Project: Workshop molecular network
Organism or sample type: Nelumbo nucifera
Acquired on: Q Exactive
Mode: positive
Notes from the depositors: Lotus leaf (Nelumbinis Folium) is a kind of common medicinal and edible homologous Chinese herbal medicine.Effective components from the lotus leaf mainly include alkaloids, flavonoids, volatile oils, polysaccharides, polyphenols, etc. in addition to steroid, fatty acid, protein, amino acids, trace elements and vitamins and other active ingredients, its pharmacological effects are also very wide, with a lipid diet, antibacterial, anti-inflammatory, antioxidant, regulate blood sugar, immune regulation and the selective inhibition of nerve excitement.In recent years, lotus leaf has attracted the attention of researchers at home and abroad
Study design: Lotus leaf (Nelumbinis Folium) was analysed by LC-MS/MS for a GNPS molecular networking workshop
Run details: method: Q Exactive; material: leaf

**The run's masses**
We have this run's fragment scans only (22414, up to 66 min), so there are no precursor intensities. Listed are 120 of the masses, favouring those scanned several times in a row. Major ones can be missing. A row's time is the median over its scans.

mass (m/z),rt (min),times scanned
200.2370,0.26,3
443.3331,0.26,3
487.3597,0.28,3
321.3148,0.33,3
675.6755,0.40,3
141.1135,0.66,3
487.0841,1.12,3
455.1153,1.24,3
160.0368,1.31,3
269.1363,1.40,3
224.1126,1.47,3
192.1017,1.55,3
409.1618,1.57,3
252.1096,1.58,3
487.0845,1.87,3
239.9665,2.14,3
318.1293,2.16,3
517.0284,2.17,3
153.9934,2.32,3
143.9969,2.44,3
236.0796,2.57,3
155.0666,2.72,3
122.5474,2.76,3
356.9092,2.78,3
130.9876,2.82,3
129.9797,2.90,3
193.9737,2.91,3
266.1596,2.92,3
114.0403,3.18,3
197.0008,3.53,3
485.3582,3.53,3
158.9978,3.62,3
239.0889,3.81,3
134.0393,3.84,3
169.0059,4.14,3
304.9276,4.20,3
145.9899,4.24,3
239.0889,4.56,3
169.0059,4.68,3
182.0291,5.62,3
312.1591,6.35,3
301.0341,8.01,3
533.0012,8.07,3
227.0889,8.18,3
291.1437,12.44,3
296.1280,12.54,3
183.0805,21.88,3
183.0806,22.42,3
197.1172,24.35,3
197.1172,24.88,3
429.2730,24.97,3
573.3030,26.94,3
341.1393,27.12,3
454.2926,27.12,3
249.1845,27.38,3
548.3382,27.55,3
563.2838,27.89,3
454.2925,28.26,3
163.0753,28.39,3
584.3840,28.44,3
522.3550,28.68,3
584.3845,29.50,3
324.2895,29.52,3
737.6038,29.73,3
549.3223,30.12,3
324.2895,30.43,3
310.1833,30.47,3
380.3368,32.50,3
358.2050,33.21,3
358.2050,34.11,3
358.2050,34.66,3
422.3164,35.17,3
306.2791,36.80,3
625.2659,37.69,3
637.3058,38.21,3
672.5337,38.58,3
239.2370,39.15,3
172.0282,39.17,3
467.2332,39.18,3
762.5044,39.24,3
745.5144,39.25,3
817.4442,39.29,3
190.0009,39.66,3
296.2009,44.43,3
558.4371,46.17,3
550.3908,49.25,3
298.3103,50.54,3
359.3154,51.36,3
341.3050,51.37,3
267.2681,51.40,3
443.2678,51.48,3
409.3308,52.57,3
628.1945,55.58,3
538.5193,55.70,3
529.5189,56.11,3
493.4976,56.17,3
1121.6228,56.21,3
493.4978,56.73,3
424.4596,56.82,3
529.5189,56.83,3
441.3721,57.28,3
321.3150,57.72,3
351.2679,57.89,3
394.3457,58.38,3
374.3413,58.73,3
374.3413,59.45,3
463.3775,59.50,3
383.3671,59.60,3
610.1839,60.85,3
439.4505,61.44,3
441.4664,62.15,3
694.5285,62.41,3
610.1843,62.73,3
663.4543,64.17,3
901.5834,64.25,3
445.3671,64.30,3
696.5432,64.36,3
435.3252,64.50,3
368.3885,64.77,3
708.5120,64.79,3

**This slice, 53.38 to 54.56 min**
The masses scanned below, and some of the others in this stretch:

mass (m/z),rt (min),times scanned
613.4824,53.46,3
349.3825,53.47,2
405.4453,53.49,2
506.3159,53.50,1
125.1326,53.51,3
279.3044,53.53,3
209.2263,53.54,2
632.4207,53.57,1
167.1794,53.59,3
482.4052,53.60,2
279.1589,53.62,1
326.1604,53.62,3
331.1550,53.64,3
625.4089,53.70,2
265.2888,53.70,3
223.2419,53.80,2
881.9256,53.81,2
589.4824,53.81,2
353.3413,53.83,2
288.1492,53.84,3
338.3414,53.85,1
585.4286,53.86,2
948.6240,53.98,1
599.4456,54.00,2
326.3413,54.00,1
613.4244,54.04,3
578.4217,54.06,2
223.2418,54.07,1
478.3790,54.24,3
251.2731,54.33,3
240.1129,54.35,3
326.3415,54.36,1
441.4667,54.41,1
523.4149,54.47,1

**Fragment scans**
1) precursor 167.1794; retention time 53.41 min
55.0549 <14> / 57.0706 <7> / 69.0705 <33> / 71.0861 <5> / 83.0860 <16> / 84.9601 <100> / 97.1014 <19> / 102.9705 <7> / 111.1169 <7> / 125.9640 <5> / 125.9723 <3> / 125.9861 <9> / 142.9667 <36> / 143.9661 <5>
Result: The ion is C12H23+. Some main peaks are unassigned, so the spectrum may be mixed.

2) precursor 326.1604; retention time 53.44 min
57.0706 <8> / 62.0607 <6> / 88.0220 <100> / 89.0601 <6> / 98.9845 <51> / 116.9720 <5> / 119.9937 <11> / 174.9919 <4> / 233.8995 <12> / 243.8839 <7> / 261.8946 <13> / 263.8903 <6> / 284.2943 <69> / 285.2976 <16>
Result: Tentatively CN(C)C(=S)Sc1cc(C(C)(C)C)c(O)c(C(C)(C)C)c1 or a related isomer (C17H27NOS2, [M+H]+). Some main peaks are unassigned, so the spectrum may be mixed.

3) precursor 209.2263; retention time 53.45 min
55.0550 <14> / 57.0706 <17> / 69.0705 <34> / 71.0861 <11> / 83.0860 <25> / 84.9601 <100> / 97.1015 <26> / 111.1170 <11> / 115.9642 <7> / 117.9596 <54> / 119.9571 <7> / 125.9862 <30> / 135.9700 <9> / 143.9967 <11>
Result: Ion formula probably C15H29+. Some main peaks are unassigned, so the spectrum may be mixed.

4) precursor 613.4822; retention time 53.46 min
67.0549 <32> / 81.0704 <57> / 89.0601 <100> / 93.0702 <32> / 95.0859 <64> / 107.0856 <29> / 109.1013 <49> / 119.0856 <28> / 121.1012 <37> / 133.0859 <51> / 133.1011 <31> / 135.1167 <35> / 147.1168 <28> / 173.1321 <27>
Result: Ion formula probably C39H65O5+.
Peak formulas, by exact mass: m/z 173.1321 C13H17+ | m/z 147.1168 C11H15+ | m/z 135.1167 C10H15+ | m/z 133.1011 C10H13+ | m/z 121.1012 C9H13+ | m/z 119.0856 C9H11+ | m/z 109.1013 C8H13+ | m/z 107.0856 C8H11+ | m/z 95.0859 C7H11+ | m/z 93.0702 C7H9+ | m/z 81.0704 C6H9+ | m/z 67.0549 C5H7+

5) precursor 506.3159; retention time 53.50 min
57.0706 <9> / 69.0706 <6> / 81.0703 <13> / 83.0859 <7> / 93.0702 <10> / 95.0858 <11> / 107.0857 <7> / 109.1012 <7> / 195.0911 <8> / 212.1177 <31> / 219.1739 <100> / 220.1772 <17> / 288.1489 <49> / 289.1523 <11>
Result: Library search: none. No formula scored well. Small ions: 109.1012 C8H13+, 107.0857 C8H11+, 95.0858 C7H11+, 93.0702 C7H9+, 83.0859 C6H11+, 81.0703 C6H9+.

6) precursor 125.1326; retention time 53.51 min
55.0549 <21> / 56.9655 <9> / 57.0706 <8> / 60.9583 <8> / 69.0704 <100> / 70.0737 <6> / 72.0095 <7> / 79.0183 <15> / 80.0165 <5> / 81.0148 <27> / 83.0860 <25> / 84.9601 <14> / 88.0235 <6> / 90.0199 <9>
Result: Ion formula probably C9H17+. The call may need more than this one scan. (p = 0.76).
Peak formulas, by exact mass: m/z 83.0860 C6H11+ (loss of C3H6) | m/z 69.0704 C5H9+ (loss of C4H8) | m/z 57.0706 C4H9+ (loss of C5H8) | m/z 55.0549 C4H7+ (loss of C5H10)

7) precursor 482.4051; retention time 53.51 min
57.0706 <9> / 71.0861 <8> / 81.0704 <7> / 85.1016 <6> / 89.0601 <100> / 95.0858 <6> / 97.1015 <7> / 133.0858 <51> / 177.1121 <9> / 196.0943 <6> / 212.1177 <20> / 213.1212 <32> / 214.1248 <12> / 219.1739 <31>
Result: C25H56NO7+; most likely C25H52O7 as [M+NH4]+. No structure assigned. (p = 0.84). Likely class: Organooxygen compounds. This scan alone may not settle the call.
Peak formulas, by exact mass: m/z 219.1739 C15H23O+ | m/z 97.1015 C7H13+ | m/z 95.0858 C7H11+ | m/z 85.1016 C6H13+ | m/z 81.0704 C6H9+ | m/z 71.0861 C5H11+ | m/z 57.0706 C4H9+
Chance of each structure for C25H52O7 [M+NH4]+: CCCCCCCCCCCCCOCCOCCOCCOCCOCCOCCO, p=22% | CCCCCCCCCCCC(C)OCCOCCOCCOCCOCCOCCO (in silico), p=6% | something else, p=72%

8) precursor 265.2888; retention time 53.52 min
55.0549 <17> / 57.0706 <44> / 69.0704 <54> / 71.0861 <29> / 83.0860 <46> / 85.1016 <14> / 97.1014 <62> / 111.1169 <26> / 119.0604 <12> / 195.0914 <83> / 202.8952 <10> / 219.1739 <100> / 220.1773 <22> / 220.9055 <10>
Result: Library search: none. No formula scored well. Small ions: 111.1169 C8H15+, 97.1014 C7H13+, 85.1016 C6H13+, 83.0860 C6H11+, 71.0861 C5H11+.

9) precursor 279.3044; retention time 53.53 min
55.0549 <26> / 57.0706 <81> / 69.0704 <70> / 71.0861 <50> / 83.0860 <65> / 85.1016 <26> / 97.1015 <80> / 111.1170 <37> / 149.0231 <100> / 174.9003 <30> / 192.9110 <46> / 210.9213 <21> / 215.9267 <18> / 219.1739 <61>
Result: The ion is C20H39+. (p = 1.00).
Peak formulas, by exact mass: m/z 111.1170 C8H15+ (loss of C12H24) | m/z 97.1015 C7H13+ (loss of C13H26) | m/z 85.1016 C6H13+ (loss of C14H26) | m/z 83.0860 C6H11+ (loss of C14H28) | m/z 71.0861 C5H11+ | m/z 69.0704 C5H9+ | m/z 57.0706 C4H9+ | m/z 55.0549 C4H7+

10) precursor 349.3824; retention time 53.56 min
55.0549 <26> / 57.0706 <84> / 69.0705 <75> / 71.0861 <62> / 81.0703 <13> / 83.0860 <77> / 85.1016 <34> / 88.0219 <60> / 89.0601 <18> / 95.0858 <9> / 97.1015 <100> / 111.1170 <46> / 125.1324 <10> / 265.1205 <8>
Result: Ion formula probably C25H49+. (p = 0.59).
Peak formulas, by exact mass: m/z 125.1324 C9H17+ | m/z 111.1170 C8H15+ | m/z 97.1015 C7H13+ | m/z 95.0858 C7H11+ | m/z 85.1016 C6H13+ | m/z 83.0860 C6H11+ | m/z 81.0703 C6H9+ | m/z 71.0861 C5H11+ | m/z 69.0705 C5H9+ | m/z 57.0706 C4H9+ | m/z 55.0549 C4H7+

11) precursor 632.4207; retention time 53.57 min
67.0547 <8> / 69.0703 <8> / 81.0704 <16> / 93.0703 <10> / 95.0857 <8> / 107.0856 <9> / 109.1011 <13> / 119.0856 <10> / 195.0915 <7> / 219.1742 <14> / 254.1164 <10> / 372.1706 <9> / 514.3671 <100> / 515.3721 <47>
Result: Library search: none. No formula scored well. Small ions: 119.0856 C9H11+, 109.1011 C8H13+, 107.0856 C8H11+, 95.0857 C7H11+, 93.0703 C7H9+, 81.0704 C6H9+, 69.0703 C5H9+, 67.0547 C5H7+.

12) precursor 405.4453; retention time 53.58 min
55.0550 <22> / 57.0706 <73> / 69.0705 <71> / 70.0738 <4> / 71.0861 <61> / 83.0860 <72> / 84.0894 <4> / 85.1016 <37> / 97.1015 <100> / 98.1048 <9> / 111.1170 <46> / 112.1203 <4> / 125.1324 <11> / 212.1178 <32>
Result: Ion formula probably C29H57+. This ion alone may not settle the call. (p = 0.74).
Peak formulas, by exact mass: m/z 125.1324 C9H17+ | m/z 111.1170 C8H15+ | m/z 97.1015 C7H13+ | m/z 85.1016 C6H13+ | m/z 83.0860 C6H11+ | m/z 71.0861 C5H11+ | m/z 69.0705 C5H9+ | m/z 57.0706 C4H9+ | m/z 55.0550 C4H7+

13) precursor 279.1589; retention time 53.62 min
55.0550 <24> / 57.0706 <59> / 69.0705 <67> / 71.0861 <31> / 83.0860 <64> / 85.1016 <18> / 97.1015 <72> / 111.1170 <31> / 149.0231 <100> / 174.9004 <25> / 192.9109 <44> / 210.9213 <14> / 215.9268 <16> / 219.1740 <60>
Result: C16H23O4+; most likely C16H22O4 as [M+H]+. No structure assigned. (p = 0.78).
Peak formulas, by exact mass: m/z 149.0231 C8H5O3+ (loss of C8H18O) | m/z 111.1170 C8H15+ (loss of C8H8O4) | m/z 97.1015 C7H13+ (loss of C9H10O4) | m/z 85.1016 C6H13+ (loss of C10H10O4) | m/z 83.0860 C6H11+ (loss of C10H12O4) | m/z 71.0861 C5H11+ | m/z 69.0705 C5H9+ | m/z 57.0706 C4H9+ | m/z 55.0550 C4H7+

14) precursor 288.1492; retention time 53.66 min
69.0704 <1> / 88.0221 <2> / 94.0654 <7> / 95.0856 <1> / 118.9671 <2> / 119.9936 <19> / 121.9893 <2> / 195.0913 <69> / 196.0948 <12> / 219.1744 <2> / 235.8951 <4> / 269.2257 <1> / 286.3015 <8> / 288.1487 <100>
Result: Tentatively Triphenylguanidine, c1ccc(N=C(Nc2ccccc2)Nc2ccccc2)cc1 or a related isomer (C19H17N3, [M+H]+). (p = 0.56). Likely class: Benzene and substituted derivatives.
Peak formulas, by exact mass: m/z 288.1487 precursor | m/z 195.0913 C13H11N2+ (loss of C6H7N) | m/z 94.0654 C6H8N+ (loss of C13H10N2)
Chance of each structure for C19H17N3 [M+H]+: Triphenylguanidine, c1ccc(N=C(Nc2ccccc2)Nc2ccccc2)cc1, p=47% | C.I. Basic Red 9, N=C1C=CC(=C(c2ccc(N)cc2)c2ccc(N)cc2)C=C1, p=3% | something else, p=50%

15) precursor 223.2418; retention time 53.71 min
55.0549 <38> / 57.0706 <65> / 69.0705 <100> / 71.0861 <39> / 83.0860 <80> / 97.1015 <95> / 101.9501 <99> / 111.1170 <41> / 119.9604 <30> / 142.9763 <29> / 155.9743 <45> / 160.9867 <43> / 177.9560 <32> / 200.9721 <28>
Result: The ion is C16H31+. (p = 0.99).
Peak formulas, by exact mass: m/z 111.1170 C8H15+ (loss of C8H16) | m/z 97.1015 C7H13+ (loss of C9H18) | m/z 83.0860 C6H11+ (loss of C10H20) | m/z 71.0861 C5H11+ (loss of C11H20) | m/z 69.0705 C5H9+ (loss of C11H22) | m/z 57.0706 C4H9+ (loss of C12H22) | m/z 55.0549 C4H7+ (loss of C12H24)

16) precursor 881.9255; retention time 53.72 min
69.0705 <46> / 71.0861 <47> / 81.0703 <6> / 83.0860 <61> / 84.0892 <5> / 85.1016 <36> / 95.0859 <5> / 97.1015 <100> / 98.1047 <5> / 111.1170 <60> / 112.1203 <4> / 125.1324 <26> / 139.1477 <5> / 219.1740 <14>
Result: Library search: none. No formula scored well. Small ions: 125.1324 C9H17+, 111.1170 C8H15+, 97.1015 C7H13+, 95.0859 C7H11+, 85.1016 C6H13+, 83.0860 C6H11+, 81.0703 C6H9+.

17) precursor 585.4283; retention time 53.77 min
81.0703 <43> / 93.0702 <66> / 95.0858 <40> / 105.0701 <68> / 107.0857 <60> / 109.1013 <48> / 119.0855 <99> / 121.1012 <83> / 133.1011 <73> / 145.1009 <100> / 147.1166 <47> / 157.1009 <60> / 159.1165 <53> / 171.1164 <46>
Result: Formula C40H56O3, ion [M+H]+. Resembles Antheraxanthin (CC(C=CC=C(C)C=CC1=C(C)CC(O)CC1(C)C)=CC=CC=C(C)C=CC=C(C)C=CC12OC1(C)CC(O)CC2(C)C) but not peak for peak; possibly an isomer. Belongs to Prenol lipids.
Peak formulas, by exact mass: m/z 171.1164 C13H15+ | m/z 159.1165 C12H15+ | m/z 157.1009 C12H13+ | m/z 147.1166 C11H15+ | m/z 145.1009 C11H13+ | m/z 133.1011 C10H13+ | m/z 121.1012 C9H13+ | m/z 119.0855 C9H11+ | m/z 109.1013 C8H13+ | m/z 107.0857 C8H11+ | m/z 105.0701 C8H9+ | m/z 95.0858 C7H11+ | m/z 93.0702 C7H9+

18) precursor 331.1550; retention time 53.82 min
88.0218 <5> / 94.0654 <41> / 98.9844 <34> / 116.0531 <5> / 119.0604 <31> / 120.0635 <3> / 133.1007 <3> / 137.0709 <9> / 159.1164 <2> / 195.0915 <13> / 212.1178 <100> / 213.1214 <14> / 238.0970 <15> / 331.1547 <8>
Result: Ion formula probably C20H19N4O+. (p = 0.69). Likely class: Benzene and substituted derivatives.
Peak formulas, by exact mass: m/z 331.1547 precursor | m/z 238.0970 C14H12N3O+ (loss of C6H7N) | m/z 212.1178 C13H14N3+ (loss of C7H5NO) | m/z 195.0915 C13H11N2+ (loss of C7H8N2O) | m/z 137.0709 C7H9N2O+ (loss of C13H10N2) | m/z 119.0604 C7H7N2+ | m/z 94.0654 C6H8N+
Chance of each structure for C20H18N4O [M+H]+: 1-(N,N'-diphenylcarbamimidoyl)-3-phenylurea, O=C(NC(=Nc1ccccc1)Nc1ccccc1)Nc1ccccc1, p=34% | something else, p=66%

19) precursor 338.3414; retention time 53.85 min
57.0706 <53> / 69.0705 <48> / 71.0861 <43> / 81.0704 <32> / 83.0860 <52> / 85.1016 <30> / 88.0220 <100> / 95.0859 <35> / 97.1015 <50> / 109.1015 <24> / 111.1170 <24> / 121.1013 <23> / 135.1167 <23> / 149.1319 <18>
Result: The ion is C22H44NO+. (p = 1.00).
Peak formulas, by exact mass: m/z 149.1319 C11H17+ | m/z 135.1167 C10H15+ | m/z 121.1013 C9H13+ | m/z 111.1170 C8H15+ | m/z 109.1015 C8H13+ | m/z 97.1015 C7H13+ | m/z 95.0859 C7H11+ | m/z 85.1016 C6H13+ | m/z 83.0860 C6H11+ | m/z 81.0704 C6H9+ | m/z 71.0861 C5H11+ | m/z 69.0705 C5H9+ | m/z 57.0706 C4H9+

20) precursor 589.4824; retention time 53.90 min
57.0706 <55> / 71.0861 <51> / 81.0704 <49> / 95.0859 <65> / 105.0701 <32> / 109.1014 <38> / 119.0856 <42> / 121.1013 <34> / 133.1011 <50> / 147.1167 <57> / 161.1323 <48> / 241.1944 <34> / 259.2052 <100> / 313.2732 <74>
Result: C37H65O5+; most likely C37H64O5 as [M+H]+. No structure assigned. (p = 0.91). Likely class: Glycerolipids.
Peak formulas, by exact mass: m/z 313.2732 C19H37O3+ | m/z 259.2052 C18H27O+ | m/z 241.1944 C18H25+ | m/z 161.1323 C12H17+ | m/z 147.1167 C11H15+ | m/z 133.1011 C10H13+ | m/z 121.1013 C9H13+ | m/z 119.0856 C9H11+ | m/z 109.1014 C8H13+ | m/z 105.0701 C8H9+ | m/z 95.0859 C7H11+ | m/z 81.0704 C6H9+ | m/z 71.0861 C5H11+ | m/z 57.0706 C4H9+

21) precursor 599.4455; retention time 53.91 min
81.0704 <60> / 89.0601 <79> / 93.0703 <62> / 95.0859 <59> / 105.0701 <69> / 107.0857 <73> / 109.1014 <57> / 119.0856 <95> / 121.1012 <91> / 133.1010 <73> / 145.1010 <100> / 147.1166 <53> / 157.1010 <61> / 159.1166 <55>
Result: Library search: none. No formula scored well. Small ions: 159.1166 C12H15+, 157.1010 C12H13+, 147.1166 C11H15+, 145.1010 C11H13+, 133.1010 C10H13+, 121.1012 C9H13+, 119.0856 C9H11+, 109.1014 C8H13+, 107.0857 C8H11+, 105.0701 C8H9+, 95.0859 C7H11+, 93.0703 C7H9+, 89.0601 C4H9O2+, 81.0704 C6H9+. Possible markers: 89.0601 (polyethylene glycol unit).

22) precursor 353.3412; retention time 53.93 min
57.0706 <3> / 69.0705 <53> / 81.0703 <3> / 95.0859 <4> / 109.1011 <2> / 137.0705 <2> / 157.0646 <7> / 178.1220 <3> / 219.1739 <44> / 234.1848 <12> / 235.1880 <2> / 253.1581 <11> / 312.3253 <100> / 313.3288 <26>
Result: Ion formula probably C23H45O2+. Some main peaks are unassigned, so the spectrum may be mixed.

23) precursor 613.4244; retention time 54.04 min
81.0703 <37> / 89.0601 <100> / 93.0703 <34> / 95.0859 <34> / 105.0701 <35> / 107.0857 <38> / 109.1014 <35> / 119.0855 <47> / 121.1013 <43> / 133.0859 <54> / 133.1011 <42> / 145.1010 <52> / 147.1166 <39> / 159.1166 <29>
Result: Ion C41H57O4+; neutral C41H56O4, RDBE 14; structure open.
Peak formulas, by exact mass: m/z 159.1166 C12H15+ | m/z 147.1166 C11H15+ | m/z 145.1010 C11H13+ | m/z 133.1011 C10H13+ | m/z 121.1013 C9H13+ | m/z 119.0855 C9H11+ | m/z 109.1014 C8H13+ | m/z 107.0857 C8H11+ | m/z 105.0701 C8H9+ | m/z 95.0859 C7H11+ | m/z 93.0703 C7H9+ | m/z 81.0703 C6H9+

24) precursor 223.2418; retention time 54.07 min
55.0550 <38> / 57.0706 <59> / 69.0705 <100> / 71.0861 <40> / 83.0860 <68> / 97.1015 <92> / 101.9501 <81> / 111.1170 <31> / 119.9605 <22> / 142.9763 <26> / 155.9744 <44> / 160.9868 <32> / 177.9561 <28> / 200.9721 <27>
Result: The ion is C16H31+. (p = 0.99).
Peak formulas, by exact mass: m/z 111.1170 C8H15+ (loss of C8H16) | m/z 97.1015 C7H13+ (loss of C9H18) | m/z 83.0860 C6H11+ (loss of C10H20) | m/z 71.0861 C5H11+ (loss of C11H20) | m/z 69.0705 C5H9+ (loss of C11H22) | m/z 57.0706 C4H9+ (loss of C12H22) | m/z 55.0550 C4H7+ (loss of C12H24)

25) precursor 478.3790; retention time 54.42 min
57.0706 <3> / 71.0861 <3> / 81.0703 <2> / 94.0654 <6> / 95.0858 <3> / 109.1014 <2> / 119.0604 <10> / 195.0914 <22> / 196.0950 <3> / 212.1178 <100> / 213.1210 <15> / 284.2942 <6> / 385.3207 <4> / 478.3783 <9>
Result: C31H48N3O+; most likely C31H47N3O as [M+H]+. No structure assigned. (p = 0.91). Likely class: Benzene and substituted derivatives.
Peak formulas, by exact mass: m/z 478.3783 precursor | m/z 284.2942 C18H38NO+ (loss of C13H10N2) | m/z 212.1178 C13H14N3+ | m/z 195.0914 C13H11N2+ | m/z 119.0604 C7H7N2+ | m/z 94.0654 C6H8N+
Chance of each structure for C31H47N3O [M+H]+: CCCCCCCCCCCCCCCCCC(=O)NC(=Nc1ccccc1)Nc1ccccc1 (in silico), p=20% | something else, p=80%

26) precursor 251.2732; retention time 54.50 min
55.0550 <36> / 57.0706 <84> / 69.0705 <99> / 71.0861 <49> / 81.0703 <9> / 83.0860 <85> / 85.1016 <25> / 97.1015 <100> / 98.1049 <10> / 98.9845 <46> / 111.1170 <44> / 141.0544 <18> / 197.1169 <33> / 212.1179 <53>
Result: The ion is C18H35+. (p = 0.98).
Peak formulas, by exact mass: m/z 111.1170 C8H15+ (loss of C10H20) | m/z 97.1015 C7H13+ (loss of C11H22) | m/z 85.1016 C6H13+ (loss of C12H22) | m/z 83.0860 C6H11+ (loss of C12H24) | m/z 81.0703 C6H9+ (loss of C12H26) | m/z 71.0861 C5H11+ (loss of C13H24) | m/z 69.0705 C5H9+ (loss of C13H26) | m/z 57.0706 C4H9+ (loss of C14H26) | m/z 55.0550 C4H7+ (loss of C14H28)

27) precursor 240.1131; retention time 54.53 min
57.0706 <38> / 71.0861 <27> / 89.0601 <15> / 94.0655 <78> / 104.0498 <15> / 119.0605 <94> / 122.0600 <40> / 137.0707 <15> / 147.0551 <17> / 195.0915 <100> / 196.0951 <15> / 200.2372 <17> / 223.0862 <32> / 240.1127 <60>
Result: The ion is C14H14N3O+. (p = 0.99).
Peak formulas, by exact mass: m/z 240.1127 precursor | m/z 223.0862 C14H11N2O+ (loss of NH3) | m/z 195.0915 C13H11N2+ (loss of CH3NO) | m/z 147.0551 C8H7N2O+ (loss of C6H7N) | m/z 137.0707 C7H9N2O+ (loss of C7H5N) | m/z 122.0600 C7H8NO+ (loss of C7H6N2) | m/z 119.0605 C7H7N2+ (loss of C7H7NO) | m/z 104.0498 C7H6N+ (loss of C7H8N2O) | m/z 94.0655 C6H8N+ (loss of C8H6N2O) | m/z 57.0706 C4H9+ (loss of C10H5N3O)

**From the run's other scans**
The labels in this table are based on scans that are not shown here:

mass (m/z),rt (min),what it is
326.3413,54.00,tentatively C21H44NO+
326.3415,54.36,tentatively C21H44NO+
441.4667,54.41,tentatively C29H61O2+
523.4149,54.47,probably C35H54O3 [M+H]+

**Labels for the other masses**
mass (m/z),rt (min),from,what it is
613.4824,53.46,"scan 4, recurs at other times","tentatively C39H65O5+ (perhaps background, or a peak's tail)"
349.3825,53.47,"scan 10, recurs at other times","tentatively C25H49+ (perhaps background, or a peak's tail)"
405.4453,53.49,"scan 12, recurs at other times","tentatively C29H57+ (perhaps background, or a peak's tail)"
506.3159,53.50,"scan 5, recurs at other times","unlabelled (perhaps background, or a peak's tail)"
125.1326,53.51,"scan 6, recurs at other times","tentatively C9H17+ (perhaps background, or a peak's tail)"
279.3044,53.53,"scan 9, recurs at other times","C20H39+ (perhaps background, or a peak's tail)"
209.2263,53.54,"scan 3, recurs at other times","tentatively C15H29+ (the spectrum may be mixed) (perhaps background, or a peak's tail)"
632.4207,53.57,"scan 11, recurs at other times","unlabelled (perhaps background, or a peak's tail)"
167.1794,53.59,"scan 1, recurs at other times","probably C12H23+ (the spectrum may be mixed) (perhaps background, or a peak's tail)"
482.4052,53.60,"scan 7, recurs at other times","probably C25H52O7 [M+NH4]+ (perhaps background, or a peak's tail)"
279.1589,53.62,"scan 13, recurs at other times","probably C16H22O4 [M+H]+ (perhaps background, or a peak's tail)"
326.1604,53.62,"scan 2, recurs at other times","tentatively CN(C)C(=S)Sc1cc(C(C)(C)C)c(O)c(C(C)(C)C)c1 or an isomer, C17H27NOS2 [M+H]+ (the spectrum may be mixed) (perhaps background, or a peak's tail)"
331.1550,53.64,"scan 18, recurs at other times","tentatively C20H19N4O+ (perhaps background, or a peak's tail)"
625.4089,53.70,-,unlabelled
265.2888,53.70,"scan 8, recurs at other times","unlabelled (perhaps background, or a peak's tail)"
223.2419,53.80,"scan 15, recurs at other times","C16H31+ (perhaps background, or a peak's tail)"
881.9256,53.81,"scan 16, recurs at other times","unlabelled (perhaps background, or a peak's tail)"
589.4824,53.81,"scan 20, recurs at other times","probably C37H64O5 [M+H]+ (perhaps background, or a peak's tail)"
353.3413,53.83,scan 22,tentatively C23H45O2+ (the spectrum may be mixed)
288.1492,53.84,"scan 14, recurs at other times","tentatively Triphenylguanidine or an isomer, C19H17N3 [M+H]+, usually a lab contaminant (perhaps background, or a peak's tail)"
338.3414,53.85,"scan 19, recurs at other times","C22H44NO+ (perhaps background, or a peak's tail)"
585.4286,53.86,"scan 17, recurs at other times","tentatively Antheraxanthin or an isomer, C40H56O3 [M+H]+ (perhaps background, or a peak's tail)"
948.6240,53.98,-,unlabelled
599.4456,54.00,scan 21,unlabelled
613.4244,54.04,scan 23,C41H57O4+
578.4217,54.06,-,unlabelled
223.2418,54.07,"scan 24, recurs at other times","C16H31+ (perhaps background, or a peak's tail)"
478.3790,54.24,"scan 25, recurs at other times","probably C31H47N3O [M+H]+ (perhaps background, or a peak's tail)"
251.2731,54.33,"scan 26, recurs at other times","C18H35+ (perhaps background, or a peak's tail)"
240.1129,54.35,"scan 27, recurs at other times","C14H14N3O+ (perhaps background, or a peak's tail)"